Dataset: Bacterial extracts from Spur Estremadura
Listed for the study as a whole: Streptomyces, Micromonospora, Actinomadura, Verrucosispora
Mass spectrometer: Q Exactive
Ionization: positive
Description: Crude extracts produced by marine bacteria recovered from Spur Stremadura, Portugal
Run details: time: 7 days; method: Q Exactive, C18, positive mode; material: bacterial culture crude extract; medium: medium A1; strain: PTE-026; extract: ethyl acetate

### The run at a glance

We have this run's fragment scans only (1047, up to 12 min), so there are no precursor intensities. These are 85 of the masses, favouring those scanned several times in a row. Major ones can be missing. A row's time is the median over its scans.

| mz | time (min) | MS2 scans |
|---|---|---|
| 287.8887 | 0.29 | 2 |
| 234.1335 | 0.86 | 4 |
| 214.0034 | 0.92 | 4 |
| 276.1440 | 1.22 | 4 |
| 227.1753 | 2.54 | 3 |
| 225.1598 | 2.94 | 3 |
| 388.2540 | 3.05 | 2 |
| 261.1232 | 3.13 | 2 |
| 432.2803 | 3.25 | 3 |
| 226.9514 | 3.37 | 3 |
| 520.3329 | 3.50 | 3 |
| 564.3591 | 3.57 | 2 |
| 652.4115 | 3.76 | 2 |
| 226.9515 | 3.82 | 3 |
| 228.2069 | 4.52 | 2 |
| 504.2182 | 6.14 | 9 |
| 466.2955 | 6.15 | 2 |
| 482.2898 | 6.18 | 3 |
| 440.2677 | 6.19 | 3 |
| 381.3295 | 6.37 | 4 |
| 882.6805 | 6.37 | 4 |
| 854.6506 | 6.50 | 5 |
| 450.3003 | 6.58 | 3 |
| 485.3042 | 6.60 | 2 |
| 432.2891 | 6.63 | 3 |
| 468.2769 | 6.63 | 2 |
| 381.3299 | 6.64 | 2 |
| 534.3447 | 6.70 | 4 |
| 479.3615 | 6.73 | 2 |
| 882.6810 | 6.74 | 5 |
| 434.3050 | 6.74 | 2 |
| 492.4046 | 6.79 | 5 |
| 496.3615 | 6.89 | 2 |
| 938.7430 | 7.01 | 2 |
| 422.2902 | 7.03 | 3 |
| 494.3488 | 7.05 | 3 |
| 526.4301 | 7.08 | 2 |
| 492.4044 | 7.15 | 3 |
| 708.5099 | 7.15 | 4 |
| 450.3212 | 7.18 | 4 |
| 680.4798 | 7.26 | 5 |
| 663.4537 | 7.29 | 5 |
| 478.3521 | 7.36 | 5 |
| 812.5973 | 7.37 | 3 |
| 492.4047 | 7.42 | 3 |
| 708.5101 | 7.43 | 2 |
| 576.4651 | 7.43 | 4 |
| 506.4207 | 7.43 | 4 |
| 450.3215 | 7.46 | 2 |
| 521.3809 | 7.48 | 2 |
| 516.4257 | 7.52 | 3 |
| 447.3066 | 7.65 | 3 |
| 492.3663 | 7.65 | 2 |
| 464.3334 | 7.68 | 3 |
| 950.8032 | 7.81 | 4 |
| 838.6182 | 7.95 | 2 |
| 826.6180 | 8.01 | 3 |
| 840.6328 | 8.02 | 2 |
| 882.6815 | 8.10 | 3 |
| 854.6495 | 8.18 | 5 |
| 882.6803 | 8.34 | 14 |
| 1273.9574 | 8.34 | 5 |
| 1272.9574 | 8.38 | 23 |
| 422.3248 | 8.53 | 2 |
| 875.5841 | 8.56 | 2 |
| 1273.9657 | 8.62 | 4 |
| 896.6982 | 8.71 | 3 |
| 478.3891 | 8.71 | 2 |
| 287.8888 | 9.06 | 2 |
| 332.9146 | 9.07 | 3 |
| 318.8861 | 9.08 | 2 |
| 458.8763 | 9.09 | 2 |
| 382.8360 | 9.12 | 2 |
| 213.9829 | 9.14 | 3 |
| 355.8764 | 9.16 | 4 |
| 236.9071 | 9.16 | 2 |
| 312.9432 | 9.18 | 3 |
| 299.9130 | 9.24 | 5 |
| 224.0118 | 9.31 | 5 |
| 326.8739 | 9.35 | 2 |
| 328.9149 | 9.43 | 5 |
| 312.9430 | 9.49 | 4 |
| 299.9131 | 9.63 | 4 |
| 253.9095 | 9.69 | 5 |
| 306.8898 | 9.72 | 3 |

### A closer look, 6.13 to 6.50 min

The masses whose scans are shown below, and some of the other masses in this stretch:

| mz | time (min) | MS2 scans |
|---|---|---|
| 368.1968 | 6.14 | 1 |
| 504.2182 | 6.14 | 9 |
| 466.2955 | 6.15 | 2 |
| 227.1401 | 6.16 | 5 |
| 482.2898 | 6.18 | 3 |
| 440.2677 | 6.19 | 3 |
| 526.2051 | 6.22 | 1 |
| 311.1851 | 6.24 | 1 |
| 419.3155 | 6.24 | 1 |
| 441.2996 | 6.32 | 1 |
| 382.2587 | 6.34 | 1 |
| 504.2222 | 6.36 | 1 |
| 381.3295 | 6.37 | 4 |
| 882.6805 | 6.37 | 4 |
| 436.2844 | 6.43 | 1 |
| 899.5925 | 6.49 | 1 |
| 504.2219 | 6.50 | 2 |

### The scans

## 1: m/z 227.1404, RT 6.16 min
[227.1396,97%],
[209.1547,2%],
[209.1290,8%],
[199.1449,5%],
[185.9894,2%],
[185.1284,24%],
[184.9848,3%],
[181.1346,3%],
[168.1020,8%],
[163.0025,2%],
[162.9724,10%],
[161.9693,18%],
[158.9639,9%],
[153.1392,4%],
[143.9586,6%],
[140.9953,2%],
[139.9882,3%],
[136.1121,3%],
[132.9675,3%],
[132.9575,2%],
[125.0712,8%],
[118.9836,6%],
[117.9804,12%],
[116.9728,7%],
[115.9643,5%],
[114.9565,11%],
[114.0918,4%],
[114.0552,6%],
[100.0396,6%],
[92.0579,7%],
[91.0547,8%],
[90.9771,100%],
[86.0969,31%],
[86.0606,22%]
The ion is C11H19N2O3+.

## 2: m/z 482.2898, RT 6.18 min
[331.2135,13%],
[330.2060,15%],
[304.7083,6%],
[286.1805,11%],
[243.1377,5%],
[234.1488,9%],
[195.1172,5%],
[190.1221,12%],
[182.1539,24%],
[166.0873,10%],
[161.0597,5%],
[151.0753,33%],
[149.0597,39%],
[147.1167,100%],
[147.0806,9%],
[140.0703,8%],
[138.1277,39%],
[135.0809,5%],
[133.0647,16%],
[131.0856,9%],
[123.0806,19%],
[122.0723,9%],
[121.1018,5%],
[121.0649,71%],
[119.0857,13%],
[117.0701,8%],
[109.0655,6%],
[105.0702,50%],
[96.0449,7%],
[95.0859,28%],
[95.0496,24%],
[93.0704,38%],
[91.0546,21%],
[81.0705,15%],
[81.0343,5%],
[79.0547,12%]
Tentative composition C29H40NO5+. Confidence 0.70.
Assigned peaks:
79.0547: C6H7+
81.0343: C5H5O+
81.0705: C6H9+
91.0546: C7H7+
93.0704: C7H9+
95.0496: C6H7O+
95.0859: C7H11+
96.0449: C5H6NO+
105.0702: C8H9+
109.0655: C7H9O+
117.0701: C9H9+
119.0857: C9H11+
121.0649: C8H9O+
121.1018: C9H13+
123.0806: C8H11O+
131.0856: C10H11+
133.0647: C9H9O+
135.0809: C9H11O+
138.1277: C9H16N+
140.0703: C7H10NO2+
147.0806: C10H11O+
147.1167: C11H15+
149.0597: C9H9O2+
151.0753: C9H11O2+
161.0597: C10H9O2+
166.0873: C9H12NO2+
182.1539: C11H20NO+
190.1221: C12H16NO+
195.1172: C15H15+
234.1488: C14H20NO2+
243.1377: C16H19O2+
286.1805: C18H24NO2+
330.2060: C20H28NO3+

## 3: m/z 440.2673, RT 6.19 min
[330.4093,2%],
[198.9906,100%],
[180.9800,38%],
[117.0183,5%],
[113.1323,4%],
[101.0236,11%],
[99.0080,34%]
Likely Docusate, CCCCC(CC)COC(=O)CC(C(=O)OCC(CC)CCCC)S(=O)(=O)O or a close isomer (C20H38O7S, [M+NH4]+). Confidence 0.90. Class: Fatty Acyls.
Assigned peaks:
99.0080: C4H3O3+
101.0236: C4H5O3+
117.0183: C4H5O4+
180.9800: C4H5O6S+
198.9906: C4H7O7S+
Chance of each structure for C20H38O7S [M+NH4]+:
Docusate, CCCCC(CC)COC(=O)CC(C(=O)OCC(CC)CCCC)S(=O)(=O)O, p=33%
1,4-di(octan-3-yloxy)-1,4-dioxobutane-2-sulfonic acid, CCCCCC(CC)OC(=O)CC(C(=O)OC(CC)CCCCC)S(=O)(=O)O, p=4%
1,4-dioctoxy-1,4-dioxobutane-2-sulfonic acid, CCCCCCCCOC(=O)CC(C(=O)OCCCCCCCC)S(=O)(=O)O, p=3%
other, p=60%

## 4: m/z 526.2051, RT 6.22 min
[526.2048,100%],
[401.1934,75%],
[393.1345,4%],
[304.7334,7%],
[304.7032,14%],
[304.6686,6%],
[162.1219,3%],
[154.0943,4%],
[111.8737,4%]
Tentative composition C26H33NNaO9+. This ion alone may not settle the call. Confidence 0.69.

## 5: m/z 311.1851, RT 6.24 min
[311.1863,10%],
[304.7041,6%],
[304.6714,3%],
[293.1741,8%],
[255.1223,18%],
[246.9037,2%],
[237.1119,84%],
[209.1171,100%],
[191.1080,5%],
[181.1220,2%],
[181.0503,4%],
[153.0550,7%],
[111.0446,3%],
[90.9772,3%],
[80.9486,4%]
Ion C17H27O5+, likely [M+H]+ of C17H26O5; structure open. Confidence 0.83.
Assigned peaks:
153.0550: C8H9O3+
181.0503: C9H9O4+
191.1080: C12H15O2+
209.1171: C12H17O3+
237.1119: C13H17O4+ (loss of C4H10O)
255.1223: C13H19O5+ (loss of C4H8)
293.1741: C17H25O4+ (loss of H2O)
311.1863: C17H27O5+ precursor

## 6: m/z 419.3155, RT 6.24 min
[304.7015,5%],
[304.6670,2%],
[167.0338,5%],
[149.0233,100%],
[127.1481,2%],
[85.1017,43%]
Ion C26H43O4+, likely [M+H]+ of C26H42O4; structure open. Confidence 0.99. Class: Benzene and substituted derivatives.
Assigned peaks:
85.1017: C6H13+
149.0233: C8H5O3+
167.0338: C8H7O4+

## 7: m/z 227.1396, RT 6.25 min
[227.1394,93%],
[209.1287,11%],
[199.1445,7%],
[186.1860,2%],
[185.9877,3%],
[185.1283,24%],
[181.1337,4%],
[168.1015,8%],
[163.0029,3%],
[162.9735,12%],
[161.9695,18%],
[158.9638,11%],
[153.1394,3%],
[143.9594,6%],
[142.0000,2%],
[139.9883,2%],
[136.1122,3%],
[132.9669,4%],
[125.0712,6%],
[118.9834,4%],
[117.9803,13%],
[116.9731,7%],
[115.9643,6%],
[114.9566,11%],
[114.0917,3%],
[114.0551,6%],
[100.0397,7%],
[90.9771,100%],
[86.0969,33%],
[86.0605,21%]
The ion is C11H19N2O3+.

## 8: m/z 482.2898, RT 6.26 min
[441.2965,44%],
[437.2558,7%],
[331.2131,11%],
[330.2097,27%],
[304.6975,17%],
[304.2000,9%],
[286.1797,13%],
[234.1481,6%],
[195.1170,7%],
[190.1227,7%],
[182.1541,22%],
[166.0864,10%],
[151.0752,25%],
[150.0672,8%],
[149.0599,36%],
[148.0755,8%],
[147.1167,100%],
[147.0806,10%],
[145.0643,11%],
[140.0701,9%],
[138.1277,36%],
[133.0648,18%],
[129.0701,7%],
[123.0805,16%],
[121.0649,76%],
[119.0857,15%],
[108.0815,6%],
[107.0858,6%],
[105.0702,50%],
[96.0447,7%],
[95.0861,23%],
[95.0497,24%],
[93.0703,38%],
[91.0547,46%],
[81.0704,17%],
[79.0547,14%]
Tentative composition C29H40NO5+. Confidence 0.70.
Assigned peaks:
79.0547: C6H7+
81.0704: C6H9+
91.0547: C7H7+
93.0703: C7H9+
95.0497: C6H7O+
95.0861: C7H11+
96.0447: C5H6NO+
105.0702: C8H9+
107.0858: C8H11+
108.0815: C7H10N+
119.0857: C9H11+
121.0649: C8H9O+
123.0805: C8H11O+
129.0701: C10H9+
133.0648: C9H9O+
138.1277: C9H16N+
140.0701: C7H10NO2+
145.0643: C10H9O+
147.0806: C10H11O+
147.1167: C11H15+
148.0755: C9H10NO+
149.0599: C9H9O2+
151.0752: C9H11O2+
166.0864: C9H12NO2+
182.1541: C11H20NO+
190.1227: C12H16NO+
195.1170: C15H15+
234.1481: C14H20NO2+
286.1797: C18H24NO2+
330.2097: C20H28NO3+

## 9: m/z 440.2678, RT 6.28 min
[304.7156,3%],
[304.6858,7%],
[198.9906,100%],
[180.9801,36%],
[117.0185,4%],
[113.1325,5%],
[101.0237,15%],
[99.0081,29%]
Likely Docusate, CCCCC(CC)COC(=O)CC(C(=O)OCC(CC)CCCC)S(=O)(=O)O or a close isomer (C20H38O7S, [M+NH4]+). Confidence 0.90. Class: Fatty Acyls.
Assigned peaks:
99.0081: C4H3O3+
101.0237: C4H5O3+
113.1325: C8H17+
117.0185: C4H5O4+
180.9801: C4H5O6S+
198.9906: C4H7O7S+
Chance of each structure for C20H38O7S [M+NH4]+:
Docusate, CCCCC(CC)COC(=O)CC(C(=O)OCC(CC)CCCC)S(=O)(=O)O, p=33%
1,4-di(octan-3-yloxy)-1,4-dioxobutane-2-sulfonic acid, CCCCCC(CC)OC(=O)CC(C(=O)OC(CC)CCCCC)S(=O)(=O)O, p=4%
1,4-dioctoxy-1,4-dioxobutane-2-sulfonic acid, CCCCCCCCOC(=O)CC(C(=O)OCCCCCCCC)S(=O)(=O)O, p=3%
other, p=60%

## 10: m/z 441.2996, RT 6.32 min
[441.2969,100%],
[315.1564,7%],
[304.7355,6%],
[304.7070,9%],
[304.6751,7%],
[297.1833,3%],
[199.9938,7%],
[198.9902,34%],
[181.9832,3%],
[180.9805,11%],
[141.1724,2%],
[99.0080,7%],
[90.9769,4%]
The ion is C26H42NaO4+. This ion alone may not settle the call.

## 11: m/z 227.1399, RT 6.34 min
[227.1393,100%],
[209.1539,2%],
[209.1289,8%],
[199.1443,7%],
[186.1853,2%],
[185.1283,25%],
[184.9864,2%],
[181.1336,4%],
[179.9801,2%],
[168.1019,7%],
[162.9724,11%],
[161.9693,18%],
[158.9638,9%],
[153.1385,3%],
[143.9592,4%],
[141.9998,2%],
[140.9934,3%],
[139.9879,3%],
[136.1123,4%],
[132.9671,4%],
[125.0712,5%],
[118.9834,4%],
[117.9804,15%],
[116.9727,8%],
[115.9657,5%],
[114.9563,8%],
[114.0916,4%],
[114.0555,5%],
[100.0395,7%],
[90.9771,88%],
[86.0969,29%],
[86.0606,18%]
The ion is C11H19N2O3+.

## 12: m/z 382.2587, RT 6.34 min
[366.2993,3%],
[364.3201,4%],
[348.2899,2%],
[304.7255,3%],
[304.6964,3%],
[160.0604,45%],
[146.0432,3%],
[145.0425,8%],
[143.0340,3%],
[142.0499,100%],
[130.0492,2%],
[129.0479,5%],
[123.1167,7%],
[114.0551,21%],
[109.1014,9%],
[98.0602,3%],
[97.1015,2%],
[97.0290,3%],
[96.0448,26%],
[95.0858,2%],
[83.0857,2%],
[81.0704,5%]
A weak lead: FA 17:2 amide of aspartic acid, C21H35NO5, [M+H]+. Confidence 0.51.
Assigned peaks:
81.0704: C6H9+
96.0448: C5H6NO+
109.1014: C8H13+
114.0551: C5H8NO2+
123.1167: C9H15+
142.0499: C6H8NO3+
160.0604: C6H10NO4+

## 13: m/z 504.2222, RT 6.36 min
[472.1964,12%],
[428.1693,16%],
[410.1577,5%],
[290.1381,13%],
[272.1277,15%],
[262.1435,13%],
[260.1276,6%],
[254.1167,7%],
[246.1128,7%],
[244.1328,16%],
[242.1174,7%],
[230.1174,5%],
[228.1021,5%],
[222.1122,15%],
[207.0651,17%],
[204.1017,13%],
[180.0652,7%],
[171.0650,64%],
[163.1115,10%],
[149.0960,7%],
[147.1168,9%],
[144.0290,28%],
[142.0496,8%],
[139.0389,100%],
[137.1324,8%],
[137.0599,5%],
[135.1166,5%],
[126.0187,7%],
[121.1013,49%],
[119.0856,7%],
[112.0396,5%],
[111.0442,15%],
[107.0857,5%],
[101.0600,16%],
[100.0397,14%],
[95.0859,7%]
Ion C26H34NO9+, likely [M+H]+ of C26H33NO9; structure open. Confidence 0.71.
Assigned peaks:
95.0859: C7H11+
100.0397: C4H6NO2+
101.0600: C5H9O2+
107.0857: C8H11+
111.0442: C6H7O2+
112.0396: C5H6NO2+
119.0856: C9H11+
121.1013: C9H13+
126.0187: C5H4NO3+
135.1166: C10H15+
137.0599: C8H9O2+
137.1324: C10H17+
139.0389: C7H7O3+
142.0496: C6H8NO3+
144.0290: C5H6NO4+
147.1168: C11H15+
149.0960: C10H13O+
163.1115: C11H15O+
171.0650: C8H11O4+
180.0652: C9H10NO3+
204.1017: C12H14NO2+
207.0651: C11H11O4+
222.1122: C12H16NO3+
228.1021: C14H14NO2+
230.1174: C14H16NO2+
242.1174: C15H16NO2+
244.1328: C15H18NO2+
246.1128: C14H16NO3+
254.1167: C16H16NO2+
260.1276: C15H18NO3+
262.1435: C15H20NO3+
272.1277: C16H18NO3+
290.1381: C16H20NO4+
428.1693: C23H26NO7+ (loss of C3H8O2)
472.1964: C25H30NO8+ (loss of CH4O)
Chance of each structure for C26H33NO9 [M+H]+:
Antibiotic BU-2313 B, COC(=O)C1C(C)OC2(C)CC(=O)C3OC12OC(C(C)C=C(C)C=CC(O)=C1C(=O)CNC1=O)C3C, p=17%
COC(=O)C1C(C)OC2C(C)C(=O)C3OC21OC(C(C)C=C(C)C=CC(O)=C1C(=O)CNC1=O)C3C, p=15%
COC(=O)C(C)C1OC12CC(=O)C1OC2(C)OC(C(C)C=C(C)C=CC(=O)C2=C(O)NCC2=O)C1C, p=5%
other, p=63%

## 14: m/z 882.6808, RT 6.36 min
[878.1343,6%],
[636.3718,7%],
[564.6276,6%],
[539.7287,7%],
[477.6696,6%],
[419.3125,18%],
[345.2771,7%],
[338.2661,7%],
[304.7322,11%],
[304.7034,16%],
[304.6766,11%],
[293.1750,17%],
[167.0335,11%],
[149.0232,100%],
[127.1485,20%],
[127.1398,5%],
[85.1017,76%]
Low-mass fragments fit 127.1485 C9H19+, 85.1017 C6H13+. Formula: undetermined. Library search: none.

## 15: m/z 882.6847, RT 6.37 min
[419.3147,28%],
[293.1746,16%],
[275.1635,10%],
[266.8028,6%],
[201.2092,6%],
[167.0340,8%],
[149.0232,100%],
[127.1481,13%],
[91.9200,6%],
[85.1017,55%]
Low-mass fragments fit 127.1481 C9H19+, 85.1017 C6H13+. Formula: undetermined. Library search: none.

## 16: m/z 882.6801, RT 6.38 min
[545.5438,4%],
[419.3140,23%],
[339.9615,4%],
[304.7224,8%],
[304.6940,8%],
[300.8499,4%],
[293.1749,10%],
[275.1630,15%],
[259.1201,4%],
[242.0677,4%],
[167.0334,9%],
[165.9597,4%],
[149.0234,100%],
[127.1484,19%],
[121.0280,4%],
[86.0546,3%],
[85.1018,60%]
Low-mass fragments fit 127.1484 C9H19+, 85.1018 C6H13+. Formula: undetermined. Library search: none.

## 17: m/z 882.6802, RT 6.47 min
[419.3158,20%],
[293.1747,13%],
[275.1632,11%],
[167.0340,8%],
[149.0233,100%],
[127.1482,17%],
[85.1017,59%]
Low-mass fragments fit 127.1482 C9H19+, 85.1017 C6H13+. Formula: undetermined. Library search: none.

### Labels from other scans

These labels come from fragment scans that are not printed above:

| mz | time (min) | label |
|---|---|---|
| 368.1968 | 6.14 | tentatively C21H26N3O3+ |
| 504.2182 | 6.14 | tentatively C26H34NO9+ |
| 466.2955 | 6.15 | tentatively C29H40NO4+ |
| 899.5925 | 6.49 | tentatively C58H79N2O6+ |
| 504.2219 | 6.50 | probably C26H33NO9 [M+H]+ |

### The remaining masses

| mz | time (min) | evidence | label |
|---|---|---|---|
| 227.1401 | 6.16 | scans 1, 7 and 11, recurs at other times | probably C11H19N2O3+ (perhaps background, or a peak's tail) |
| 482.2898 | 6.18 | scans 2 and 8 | tentatively C29H40NO5+ |
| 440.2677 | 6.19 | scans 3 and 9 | likely Docusate or an isomer, C20H38O7S [M+NH4]+, usually a lab contaminant |
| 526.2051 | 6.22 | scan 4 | tentatively C26H33NNaO9+ |
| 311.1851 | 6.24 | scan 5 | probably C17H26O5 [M+H]+ |
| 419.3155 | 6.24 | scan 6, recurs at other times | probably C26H42O4 [M+H]+ (perhaps background, or a peak's tail) |
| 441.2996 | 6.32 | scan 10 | probably C26H42NaO4+ |
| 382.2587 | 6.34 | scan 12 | tentatively FA 17:2 amide of aspartic acid, C21H35NO5 [M+H]+ |
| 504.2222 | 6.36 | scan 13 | probably C26H33NO9 [M+H]+ |
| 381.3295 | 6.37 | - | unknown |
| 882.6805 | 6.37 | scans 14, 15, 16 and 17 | unknown |
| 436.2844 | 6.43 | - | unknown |